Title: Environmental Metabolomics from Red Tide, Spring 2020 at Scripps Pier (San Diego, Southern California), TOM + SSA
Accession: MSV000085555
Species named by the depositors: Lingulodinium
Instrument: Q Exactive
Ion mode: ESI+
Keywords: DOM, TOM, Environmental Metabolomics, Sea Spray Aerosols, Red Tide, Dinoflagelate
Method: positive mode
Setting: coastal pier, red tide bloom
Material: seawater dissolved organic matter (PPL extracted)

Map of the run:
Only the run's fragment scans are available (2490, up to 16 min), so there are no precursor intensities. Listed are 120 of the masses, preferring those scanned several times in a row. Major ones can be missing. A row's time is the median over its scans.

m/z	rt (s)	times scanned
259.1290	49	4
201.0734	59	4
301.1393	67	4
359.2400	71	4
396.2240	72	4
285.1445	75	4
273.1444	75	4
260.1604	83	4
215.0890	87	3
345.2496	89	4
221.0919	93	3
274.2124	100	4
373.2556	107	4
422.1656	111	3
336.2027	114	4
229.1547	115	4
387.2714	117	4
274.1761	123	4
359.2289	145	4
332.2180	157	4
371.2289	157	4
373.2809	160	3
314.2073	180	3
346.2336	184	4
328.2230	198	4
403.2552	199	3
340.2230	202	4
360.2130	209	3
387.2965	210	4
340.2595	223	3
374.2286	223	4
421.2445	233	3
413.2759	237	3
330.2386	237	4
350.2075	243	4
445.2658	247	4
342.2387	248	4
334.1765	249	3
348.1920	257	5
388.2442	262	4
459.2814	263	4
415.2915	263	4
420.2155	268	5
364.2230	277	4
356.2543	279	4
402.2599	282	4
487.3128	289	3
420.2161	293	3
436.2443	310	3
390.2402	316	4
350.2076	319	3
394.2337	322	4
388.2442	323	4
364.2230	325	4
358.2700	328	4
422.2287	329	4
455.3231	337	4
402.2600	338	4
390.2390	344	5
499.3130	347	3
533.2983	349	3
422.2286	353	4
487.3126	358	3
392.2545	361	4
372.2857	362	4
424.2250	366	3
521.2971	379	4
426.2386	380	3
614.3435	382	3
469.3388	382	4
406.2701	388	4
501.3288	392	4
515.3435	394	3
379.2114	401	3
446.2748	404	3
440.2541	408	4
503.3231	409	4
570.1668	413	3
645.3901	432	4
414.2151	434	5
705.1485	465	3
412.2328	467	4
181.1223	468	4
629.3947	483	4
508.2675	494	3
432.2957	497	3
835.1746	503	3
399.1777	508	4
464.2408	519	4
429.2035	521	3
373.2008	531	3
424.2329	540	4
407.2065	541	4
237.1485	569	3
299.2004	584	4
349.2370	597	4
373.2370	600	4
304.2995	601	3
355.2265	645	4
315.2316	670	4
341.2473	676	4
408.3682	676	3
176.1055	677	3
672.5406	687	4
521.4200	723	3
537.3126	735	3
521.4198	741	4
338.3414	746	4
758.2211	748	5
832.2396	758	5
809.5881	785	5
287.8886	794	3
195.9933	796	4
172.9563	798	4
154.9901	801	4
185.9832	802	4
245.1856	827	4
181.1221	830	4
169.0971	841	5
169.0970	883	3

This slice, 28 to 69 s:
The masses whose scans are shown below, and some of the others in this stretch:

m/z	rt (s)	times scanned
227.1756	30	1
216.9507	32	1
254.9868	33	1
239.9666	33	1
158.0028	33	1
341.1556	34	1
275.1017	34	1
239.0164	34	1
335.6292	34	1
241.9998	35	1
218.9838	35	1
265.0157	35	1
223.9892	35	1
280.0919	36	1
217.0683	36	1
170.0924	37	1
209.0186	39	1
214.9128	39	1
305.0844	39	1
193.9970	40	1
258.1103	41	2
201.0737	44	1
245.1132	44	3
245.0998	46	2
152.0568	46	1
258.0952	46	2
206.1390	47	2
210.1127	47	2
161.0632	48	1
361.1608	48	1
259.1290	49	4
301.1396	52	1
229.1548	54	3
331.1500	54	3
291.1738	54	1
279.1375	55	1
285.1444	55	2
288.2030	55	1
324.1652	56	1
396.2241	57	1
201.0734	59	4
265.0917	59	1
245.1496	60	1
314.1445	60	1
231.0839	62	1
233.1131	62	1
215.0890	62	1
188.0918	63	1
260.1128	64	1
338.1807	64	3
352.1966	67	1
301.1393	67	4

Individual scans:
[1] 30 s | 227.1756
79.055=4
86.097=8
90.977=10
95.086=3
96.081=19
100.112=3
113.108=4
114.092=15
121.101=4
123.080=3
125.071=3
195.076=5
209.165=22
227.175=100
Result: Ion formula probably C12H23N2O2+. Estimated probability 0.62.
Peak formulas, by exact mass: m/z 227.175 precursor; m/z 209.165 C12H21N2O+; m/z 125.071 C6H9N2O+; m/z 123.080 C8H11O+; m/z 121.101 C9H13+; m/z 114.092 C6H12NO+; m/z 113.108 C6H13N2+; m/z 100.112 C6H14N+; m/z 96.081 C6H10N+; m/z 95.086 C7H11+; m/z 86.097 C5H12N+; m/z 79.055 C6H7+

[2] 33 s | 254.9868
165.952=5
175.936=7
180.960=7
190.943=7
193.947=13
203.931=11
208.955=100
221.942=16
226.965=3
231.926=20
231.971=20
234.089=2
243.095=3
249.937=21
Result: Reads as inorganic or metal-containing ion. Estimated probability 0.80.

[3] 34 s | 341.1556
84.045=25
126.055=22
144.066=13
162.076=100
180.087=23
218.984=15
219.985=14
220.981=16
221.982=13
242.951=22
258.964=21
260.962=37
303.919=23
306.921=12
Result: Likely formula C12H24N2O9 ([M+H]+, ion C12H25N2O9+).

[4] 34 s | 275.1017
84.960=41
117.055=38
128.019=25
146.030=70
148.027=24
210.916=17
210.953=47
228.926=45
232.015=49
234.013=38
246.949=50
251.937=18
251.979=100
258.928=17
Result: Fragments with one fitting formula: 117.055 C5H9O3+. No confident formula. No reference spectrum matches.

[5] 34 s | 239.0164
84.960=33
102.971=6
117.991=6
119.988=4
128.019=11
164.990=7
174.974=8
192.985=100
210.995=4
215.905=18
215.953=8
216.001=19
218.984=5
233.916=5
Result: Reads as calcium adduct ion (CaC8H11N2O2S+). Estimated probability 0.64.

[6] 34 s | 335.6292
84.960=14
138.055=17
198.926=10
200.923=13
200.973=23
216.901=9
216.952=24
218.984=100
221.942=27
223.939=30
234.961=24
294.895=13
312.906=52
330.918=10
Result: Reads as inorganic or metal-containing ion. Estimated probability 0.65.

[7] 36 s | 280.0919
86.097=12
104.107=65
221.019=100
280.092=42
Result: C8H20NO6P, seen as [M+Na]+; assigned to Glycero-3-phosphocholine, C[N+](C)(C)CCOP(=O)([O-])OCC(O)CO. Estimated probability 0.98. Class: Glycerophospholipids.
Possible structures for C8H20NO6P [M+Na]+ (probability): Glycero-3-phosphocholine, C[N+](C)(C)CCOP(=O)([O-])OCC(O)CO: 0.98; other: 0.02
Peak formulas, by exact mass: m/z 280.092 precursor; m/z 221.019 C5H11NaO6P+ (*CCOP(=O)([O-])OCC(O)CO); m/z 104.107 C5H14NO+ choline; m/z 86.097 C5H12N+

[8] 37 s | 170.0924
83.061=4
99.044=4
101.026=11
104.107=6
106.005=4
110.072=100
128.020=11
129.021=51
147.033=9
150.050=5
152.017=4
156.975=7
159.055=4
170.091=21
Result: Likely formula C7H11N3O2 ([M+H]+, ion C7H12N3O2+). Estimated probability 0.95.
Peak formulas, by exact mass: m/z 170.091 precursor; m/z 110.072 C5H8N3+; m/z 99.044 C5H7O2+; m/z 83.061 C4H7N2+

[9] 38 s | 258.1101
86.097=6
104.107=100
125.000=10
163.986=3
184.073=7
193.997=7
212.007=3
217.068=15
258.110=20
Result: Formula candidates: C8H21NO6P+, score 0.62. Assuming C8H21NO6P+: peaks explained: 184.073 C5H15NO4P+, 125.000 C2H6O4P+, 104.107 C5H14NO+, 86.097 C5H12N+. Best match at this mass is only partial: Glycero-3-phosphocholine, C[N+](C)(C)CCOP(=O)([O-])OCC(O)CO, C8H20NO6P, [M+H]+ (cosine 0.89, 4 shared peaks).

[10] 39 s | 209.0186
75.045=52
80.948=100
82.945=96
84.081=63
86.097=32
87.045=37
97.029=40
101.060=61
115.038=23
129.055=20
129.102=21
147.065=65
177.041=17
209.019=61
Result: No confident formula. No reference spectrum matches.

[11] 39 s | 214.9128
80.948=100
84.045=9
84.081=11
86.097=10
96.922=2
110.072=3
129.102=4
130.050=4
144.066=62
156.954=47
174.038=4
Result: Reads as inorganic or metal-containing ion. Estimated probability 0.80.

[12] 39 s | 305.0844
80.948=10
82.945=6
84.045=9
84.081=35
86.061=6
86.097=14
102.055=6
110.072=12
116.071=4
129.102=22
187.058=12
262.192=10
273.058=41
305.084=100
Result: Neutral losses: CH4O to 273.058. Fragments with one fitting formula: 116.071 C5H10NO2+, 110.072 C5H8N3+, 102.055 C4H8NO2+, 86.097 C5H12N+, 86.061 C4H8NO+, 84.081 C5H10N+, 84.045 C4H6NO+. Commonly read as 110.072 (histidine immonium), 86.097 (leucine or isoleucine immonium), 84.081 (lysine or pipecolate immonium), though other structures fit. No confident formula. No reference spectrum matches.

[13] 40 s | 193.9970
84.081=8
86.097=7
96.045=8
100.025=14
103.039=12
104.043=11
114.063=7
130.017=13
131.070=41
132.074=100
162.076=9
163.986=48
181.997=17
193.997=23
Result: Neutral losses: CH2O to 163.986. No confident formula. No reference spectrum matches.

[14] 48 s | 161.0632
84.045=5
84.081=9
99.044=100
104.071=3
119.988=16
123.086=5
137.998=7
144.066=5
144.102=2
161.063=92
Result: The ion is C7H13O2S+. This ion alone may not settle the call. Estimated probability 0.93.
Peak formulas, by exact mass: m/z 161.063 precursor; m/z 99.044 C5H7O2+

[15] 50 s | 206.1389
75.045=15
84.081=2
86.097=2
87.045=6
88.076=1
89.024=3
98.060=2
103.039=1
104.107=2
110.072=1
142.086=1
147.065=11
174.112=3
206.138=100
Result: The ion is C9H20NO4+. Estimated probability 1.00.
Peak formulas, by exact mass: m/z 206.138 precursor; m/z 174.112 C8H16NO3+; m/z 147.065 C6H11O4+; m/z 142.086 C7H12NO2+; m/z 104.107 C5H14NO+; m/z 103.039 C4H7O3+; m/z 98.060 C5H8NO+; m/z 89.024 C3H5O3+; m/z 88.076 C4H10NO+; m/z 87.045 C4H7O2+; m/z 86.097 C5H12N+; m/z 84.081 C5H10N+; m/z 75.045 C3H7O2+

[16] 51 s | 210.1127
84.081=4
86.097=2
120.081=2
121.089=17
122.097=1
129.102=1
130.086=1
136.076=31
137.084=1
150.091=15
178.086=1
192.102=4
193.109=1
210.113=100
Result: The ion is C11H16NO3+. Estimated probability 0.99.
Peak formulas, by exact mass: m/z 210.113 precursor; m/z 192.102 C11H14NO2+; m/z 150.091 C9H12NO+; m/z 136.076 C8H10NO+; m/z 121.089 C8H11N+•; m/z 86.097 C5H12N+; m/z 84.081 C5H10N+

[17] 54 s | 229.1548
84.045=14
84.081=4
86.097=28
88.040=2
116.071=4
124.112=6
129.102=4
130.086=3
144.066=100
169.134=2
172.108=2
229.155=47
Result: Likely formula C11H20N2O3 ([M+H]+, ion C11H21N2O3+). Estimated probability 0.75. Class: Carboxylic acids and derivatives.
Peak formulas, by exact mass: m/z 229.155 precursor; m/z 144.066 C6H10NO3+; m/z 124.112 C8H14N+; m/z 116.071 C5H10NO2+; m/z 86.097 C5H12N+; m/z 84.081 C5H10N+; m/z 84.045 C4H6NO+

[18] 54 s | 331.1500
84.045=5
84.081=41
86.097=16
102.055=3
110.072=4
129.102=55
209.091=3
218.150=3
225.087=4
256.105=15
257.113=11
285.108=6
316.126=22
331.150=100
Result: Likely formula C14H22N2O7 ([M+H]+, ion C14H23N2O7+). This scan alone may not settle the call. Estimated probability 0.87.
Peak formulas, by exact mass: m/z 331.150 precursor; m/z 316.126 C13H20N2O7+•; m/z 285.108 C12H17N2O6+; m/z 257.113 C11H17N2O5+; m/z 256.105 C11H16N2O5+•; m/z 225.087 C10H13N2O4+; m/z 129.102 C6H13N2O+; m/z 102.055 C4H8NO2+; m/z 86.097 C5H12N+; m/z 84.081 C5H10N+; m/z 84.045 C4H6NO+

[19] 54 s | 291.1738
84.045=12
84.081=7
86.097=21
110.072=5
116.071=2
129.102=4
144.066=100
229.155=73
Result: Formula candidates: C13H27N2O3S+, score 0.72. The first would be C13H26N2O3S as [M+H]+. Assuming C13H27N2O3S+: peaks explained: 229.155 C11H21N2O3+, 144.066 C6H10NO3+, 86.097 C5H12N+, 84.081 C5H10N+, 84.045 C4H6NO+. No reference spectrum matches.

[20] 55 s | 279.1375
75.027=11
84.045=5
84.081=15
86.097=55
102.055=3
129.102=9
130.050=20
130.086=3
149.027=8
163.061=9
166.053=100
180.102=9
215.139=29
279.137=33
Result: Likely formula C11H22N2O4S ([M+H]+, ion C11H23N2O4S+). Estimated probability 0.95. Class: Carboxylic acids and derivatives.
Possible structures for C11H22N2O4S [M+H]+ (probability): Ile-Met(O), CCC(C)C(N)C(=O)NC(CC[S+](C)[O-])C(=O)O: 0.39; CC(C)CC(N)C(=O)NC(CCS(C)=O)C(=O)O: 0.18; other: 0.43
Peak formulas, by exact mass: m/z 279.137 precursor; m/z 215.139 C10H19N2O3+; m/z 180.102 C10H14NO2+; m/z 166.053 C5H12NO3S+; m/z 149.027 C5H9O3S+; m/z 130.050 C5H8NO3+; m/z 129.102 C6H13N2O+; m/z 86.097 C5H12N+; m/z 84.081 C5H10N+; m/z 84.045 C4H6NO+; m/z 75.027 C3H7S+

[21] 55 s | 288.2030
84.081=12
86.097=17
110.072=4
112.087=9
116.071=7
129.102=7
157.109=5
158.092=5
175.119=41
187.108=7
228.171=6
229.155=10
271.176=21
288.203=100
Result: Likely formula C12H25N5O3 ([M+H]+, ion C12H26N5O3+). Estimated probability 0.95. Class: Carboxylic acids and derivatives.
Possible structures for C12H25N5O3 [M+H]+ (probability): LR dipeptide, CC(C)CC(N)C(=O)NC(CCCN=C(N)N)C(=O)O: 0.24; isoleucylarginine, CCC(C)C(N)C(=O)NC(CCCN=C(N)N)C(=O)O: 0.13; other: 0.63
Peak formulas, by exact mass: m/z 288.203 precursor; m/z 271.176 C12H23N4O3+; m/z 229.155 C11H21N2O3+; m/z 228.171 C11H22N3O2+; m/z 187.108 C8H15N2O3+; m/z 175.119 C6H15N4O2+; m/z 158.092 C6H12N3O2+; m/z 157.109 C6H13N4O+; m/z 129.102 C6H13N2O+; m/z 116.071 C5H10NO2+; m/z 112.087 C5H10N3+; m/z 110.072 C5H8N3+; m/z 86.097 C5H12N+; m/z 84.081 C5H10N+

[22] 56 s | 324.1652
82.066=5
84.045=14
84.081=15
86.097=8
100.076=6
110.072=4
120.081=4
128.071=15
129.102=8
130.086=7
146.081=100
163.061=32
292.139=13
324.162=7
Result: Ion formula probably C13H26NO8+. Estimated probability 0.65.
Peak formulas, by exact mass: m/z 292.139 C12H22NO7+; m/z 146.081 C6H12NO3+; m/z 130.086 C6H12NO2+; m/z 128.071 C6H10NO2+; m/z 100.076 C5H10NO+; m/z 86.097 C5H12N+; m/z 84.081 C5H10N+; m/z 84.045 C4H6NO+; m/z 82.066 C5H8N+

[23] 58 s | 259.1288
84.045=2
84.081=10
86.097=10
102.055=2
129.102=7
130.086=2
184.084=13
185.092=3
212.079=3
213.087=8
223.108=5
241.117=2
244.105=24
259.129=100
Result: Likely formula C11H18N2O5 ([M+H]+, ion C11H19N2O5+). Estimated probability 0.95. Class: Carboxylic acids and derivatives.
Peak formulas, by exact mass: m/z 259.129 precursor; m/z 244.105 C10H16N2O5+•; m/z 223.108 C11H15N2O3+; m/z 213.087 C9H13N2O4+; m/z 212.079 C9H12N2O4+•; m/z 185.092 C8H13N2O3+; m/z 184.084 C8H12N2O3+•; m/z 130.086 C6H12NO2+; m/z 129.102 C6H13N2O+; m/z 102.055 C4H8NO2+; m/z 86.097 C5H12N+; m/z 84.081 C5H10N+; m/z 84.045 C4H6NO+

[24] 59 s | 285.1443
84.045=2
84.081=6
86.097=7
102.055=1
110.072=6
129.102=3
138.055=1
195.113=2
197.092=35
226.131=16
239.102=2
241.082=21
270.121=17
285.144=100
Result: Tentative: Palythene (C13H20N2O5, [M+H]+), CC=CNC1=C(OC)C(=NCC(=O)O)CC(O)(CO)C1, or a close isomer. Ambiguous: CCC=NC1=C(OC)C(=NCC(=O)O)CC(O)(CO)C1 fits too.
Peak formulas, by exact mass: m/z 285.144 precursor; m/z 270.121 C12H18N2O5+•; m/z 241.082 C10H13N2O5+; m/z 239.102 C11H15N2O4+; m/z 226.131 C11H18N2O3+•; m/z 197.092 C9H13N2O3+; m/z 195.113 C10H15N2O2+; m/z 138.055 C7H8NO2+

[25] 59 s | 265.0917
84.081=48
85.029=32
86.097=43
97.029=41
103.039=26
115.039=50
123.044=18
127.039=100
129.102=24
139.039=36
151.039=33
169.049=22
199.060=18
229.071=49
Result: Neutral losses: 2 H2O to 229.071, C6H10O5 to 103.039, C6H12O6 to 85.029. Fragments with one fitting formula: 129.102 C6H13N2O+, 127.039 C6H7O3+, 115.039 C5H7O3+, 103.039 C4H7O3+, 97.029 C5H5O2+, 86.097 C5H12N+, 85.029 C4H5O2+, 84.081 C5H10N+. Commonly read as 86.097 (leucine or isoleucine immonium), 84.081 (lysine or pipecolate immonium), though other structures fit. No confident formula. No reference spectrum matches.

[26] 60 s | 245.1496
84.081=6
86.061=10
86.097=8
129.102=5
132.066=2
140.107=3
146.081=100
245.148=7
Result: Likely formula C11H20N2O4 ([M+H]+, ion C11H21N2O4+). Estimated probability 0.89.
Peak formulas, by exact mass: m/z 245.148 precursor; m/z 146.081 C6H12NO3+; m/z 129.102 C6H13N2O+; m/z 86.097 C5H12N+; m/z 86.061 C4H8NO+; m/z 84.081 C5H10N+

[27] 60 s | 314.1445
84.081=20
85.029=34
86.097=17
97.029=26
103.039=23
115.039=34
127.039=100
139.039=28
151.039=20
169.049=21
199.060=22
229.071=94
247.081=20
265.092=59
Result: The ion is C11H24NO9+. Estimated probability 0.99. Class: Organooxygen compounds.
Peak formulas, by exact mass: m/z 265.092 C10H17O8+; m/z 247.081 C10H15O7+; m/z 229.071 C10H13O6+; m/z 199.060 C9H11O5+; m/z 169.049 C8H9O4+; m/z 151.039 C8H7O3+; m/z 139.039 C7H7O3+; m/z 127.039 C6H7O3+; m/z 115.039 C5H7O3+; m/z 103.039 C4H7O3+; m/z 97.029 C5H5O2+; m/z 85.029 C4H5O2+

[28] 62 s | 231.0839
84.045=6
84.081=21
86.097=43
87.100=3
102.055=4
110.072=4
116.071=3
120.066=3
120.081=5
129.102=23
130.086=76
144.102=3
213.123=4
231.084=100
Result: Fragments with one fitting formula: 102.055 C4H8NO2+, 84.081 C5H10N+, 84.045 C4H6NO+. Commonly read as 84.081 (lysine or pipecolate immonium), though other structures fit. No confident formula. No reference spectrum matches.

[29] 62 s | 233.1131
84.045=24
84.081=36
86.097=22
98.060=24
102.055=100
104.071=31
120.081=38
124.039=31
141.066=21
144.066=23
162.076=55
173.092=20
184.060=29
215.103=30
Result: Likely formula C9H16N2O5 ([M+H]+, ion C9H17N2O5+). Estimated probability 0.97. Class: Carboxylic acids and derivatives.
Peak formulas, by exact mass: m/z 215.103 C9H15N2O4+; m/z 184.060 C8H10NO4+; m/z 173.092 C7H13N2O3+; m/z 162.076 C6H12NO4+; m/z 144.066 C6H10NO3+; m/z 141.066 C6H9N2O2+; m/z 124.039 C6H6NO2+; m/z 104.071 C4H10NO2+; m/z 102.055 C4H8NO2+; m/z 98.060 C5H8NO+; m/z 86.097 C5H12N+; m/z 84.081 C5H10N+; m/z 84.045 C4H6NO+

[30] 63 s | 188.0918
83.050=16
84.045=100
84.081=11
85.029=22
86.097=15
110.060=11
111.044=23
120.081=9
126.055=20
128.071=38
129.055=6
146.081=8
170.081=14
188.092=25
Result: The ion is C8H14NO4+. Estimated probability 1.00. Class: Organooxygen compounds.
Peak formulas, by exact mass: m/z 188.092 precursor; m/z 170.081 C8H12NO3+; m/z 146.081 C6H12NO3+; m/z 129.055 C6H9O3+; m/z 128.071 C6H10NO2+; m/z 126.055 C6H8NO2+; m/z 111.044 C6H7O2+; m/z 110.060 C6H8NO+; m/z 86.097 C5H12N+; m/z 85.029 C4H5O2+; m/z 84.081 C5H10N+; m/z 84.045 C4H6NO+; m/z 83.050 C5H7O+

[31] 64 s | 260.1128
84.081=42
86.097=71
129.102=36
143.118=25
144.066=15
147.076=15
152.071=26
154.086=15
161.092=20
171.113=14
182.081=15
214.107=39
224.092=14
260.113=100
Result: Likely formula C11H17NO6 ([M+H]+, ion C11H18NO6+). Estimated probability 0.80. Class: Carboxylic acids and derivatives.
Peak formulas, by exact mass: m/z 260.113 precursor; m/z 224.092 C11H14NO4+; m/z 214.107 C10H16NO4+; m/z 182.081 C9H12NO3+; m/z 154.086 C8H12NO2+; m/z 152.071 C8H10NO2+; m/z 144.066 C6H10NO3+; m/z 86.097 C5H12N+; m/z 84.081 C5H10N+

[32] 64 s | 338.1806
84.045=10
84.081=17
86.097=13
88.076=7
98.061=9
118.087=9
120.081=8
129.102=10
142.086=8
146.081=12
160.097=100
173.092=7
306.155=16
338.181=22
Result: Likely formula C14H27NO8 ([M+H]+, ion C14H28NO8+). Estimated probability 0.95. Class: Organooxygen compounds.
Peak formulas, by exact mass: m/z 338.181 precursor; m/z 306.155 C13H24NO7+; m/z 160.097 C7H14NO3+; m/z 146.081 C6H12NO3+; m/z 142.086 C7H12NO2+; m/z 118.087 C5H12NO2+; m/z 98.061 C5H8NO+; m/z 88.076 C4H10NO+; m/z 86.097 C5H12N+; m/z 84.081 C5H10N+; m/z 84.045 C4H6NO+

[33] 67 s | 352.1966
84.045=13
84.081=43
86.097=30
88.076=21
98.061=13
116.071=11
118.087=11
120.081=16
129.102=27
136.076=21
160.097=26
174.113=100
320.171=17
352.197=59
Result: Ion formula probably C15H30NO8+. Estimated probability 0.65.
Peak formulas, by exact mass: m/z 352.197 precursor; m/z 320.171 C14H26NO7+; m/z 174.113 C8H16NO3+; m/z 160.097 C7H14NO3+; m/z 136.076 C8H10NO+; m/z 118.087 C5H12NO2+; m/z 116.071 C5H10NO2+; m/z 98.061 C5H8NO+; m/z 88.076 C4H10NO+; m/z 86.097 C5H12N+; m/z 84.081 C5H10N+; m/z 84.045 C4H6NO+

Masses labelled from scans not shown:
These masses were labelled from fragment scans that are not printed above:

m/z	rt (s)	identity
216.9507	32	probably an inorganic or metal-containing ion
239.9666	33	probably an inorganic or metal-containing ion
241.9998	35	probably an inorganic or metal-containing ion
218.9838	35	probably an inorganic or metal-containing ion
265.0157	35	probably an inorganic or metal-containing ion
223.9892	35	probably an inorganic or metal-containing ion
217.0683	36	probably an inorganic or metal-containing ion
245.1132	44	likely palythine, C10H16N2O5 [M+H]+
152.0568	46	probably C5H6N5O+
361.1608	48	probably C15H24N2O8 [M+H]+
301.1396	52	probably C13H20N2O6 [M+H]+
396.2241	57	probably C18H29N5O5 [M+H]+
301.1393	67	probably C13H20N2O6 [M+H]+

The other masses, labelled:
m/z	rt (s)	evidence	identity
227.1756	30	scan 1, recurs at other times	tentatively C12H23N2O2+ (perhaps background, or a peak's tail)
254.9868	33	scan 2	probably an inorganic or metal-containing ion
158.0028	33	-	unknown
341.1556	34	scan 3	probably C12H24N2O9 [M+H]+
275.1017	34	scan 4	unknown
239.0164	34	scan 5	probably a calcium adduct ion
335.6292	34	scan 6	probably an inorganic or metal-containing ion
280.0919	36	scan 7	Glycero-3-phosphocholine, C8H20NO6P [M+Na]+
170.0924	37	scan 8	probably C7H11N3O2 [M+H]+
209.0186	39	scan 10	unknown
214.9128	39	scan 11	probably an inorganic or metal-containing ion
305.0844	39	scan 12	unknown
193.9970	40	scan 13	unknown
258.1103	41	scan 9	unknown
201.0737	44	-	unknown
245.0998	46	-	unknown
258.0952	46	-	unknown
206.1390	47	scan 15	C9H20NO4+
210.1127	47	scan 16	C11H16NO3+
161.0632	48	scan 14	probably C7H13O2S+
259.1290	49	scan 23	probably C11H18N2O5 [M+H]+
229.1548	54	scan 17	probably C11H20N2O3 [M+H]+
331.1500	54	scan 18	probably C14H22N2O7 [M+H]+
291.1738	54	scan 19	unknown
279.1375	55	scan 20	probably C11H22N2O4S [M+H]+
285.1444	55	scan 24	tentatively Palythene or an isomer, C13H20N2O5 [M+H]+
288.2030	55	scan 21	probably C12H25N5O3 [M+H]+
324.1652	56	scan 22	tentatively C13H26NO8+
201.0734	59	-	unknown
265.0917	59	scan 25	unknown
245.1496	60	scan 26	probably C11H20N2O4 [M+H]+
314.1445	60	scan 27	C11H24NO9+
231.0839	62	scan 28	unknown
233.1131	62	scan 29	probably C9H16N2O5 [M+H]+
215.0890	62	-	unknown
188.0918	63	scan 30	C8H14NO4+
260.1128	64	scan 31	probably C11H17NO6 [M+H]+
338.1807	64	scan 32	probably C14H27NO8 [M+H]+
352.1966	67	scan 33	tentatively C15H30NO8+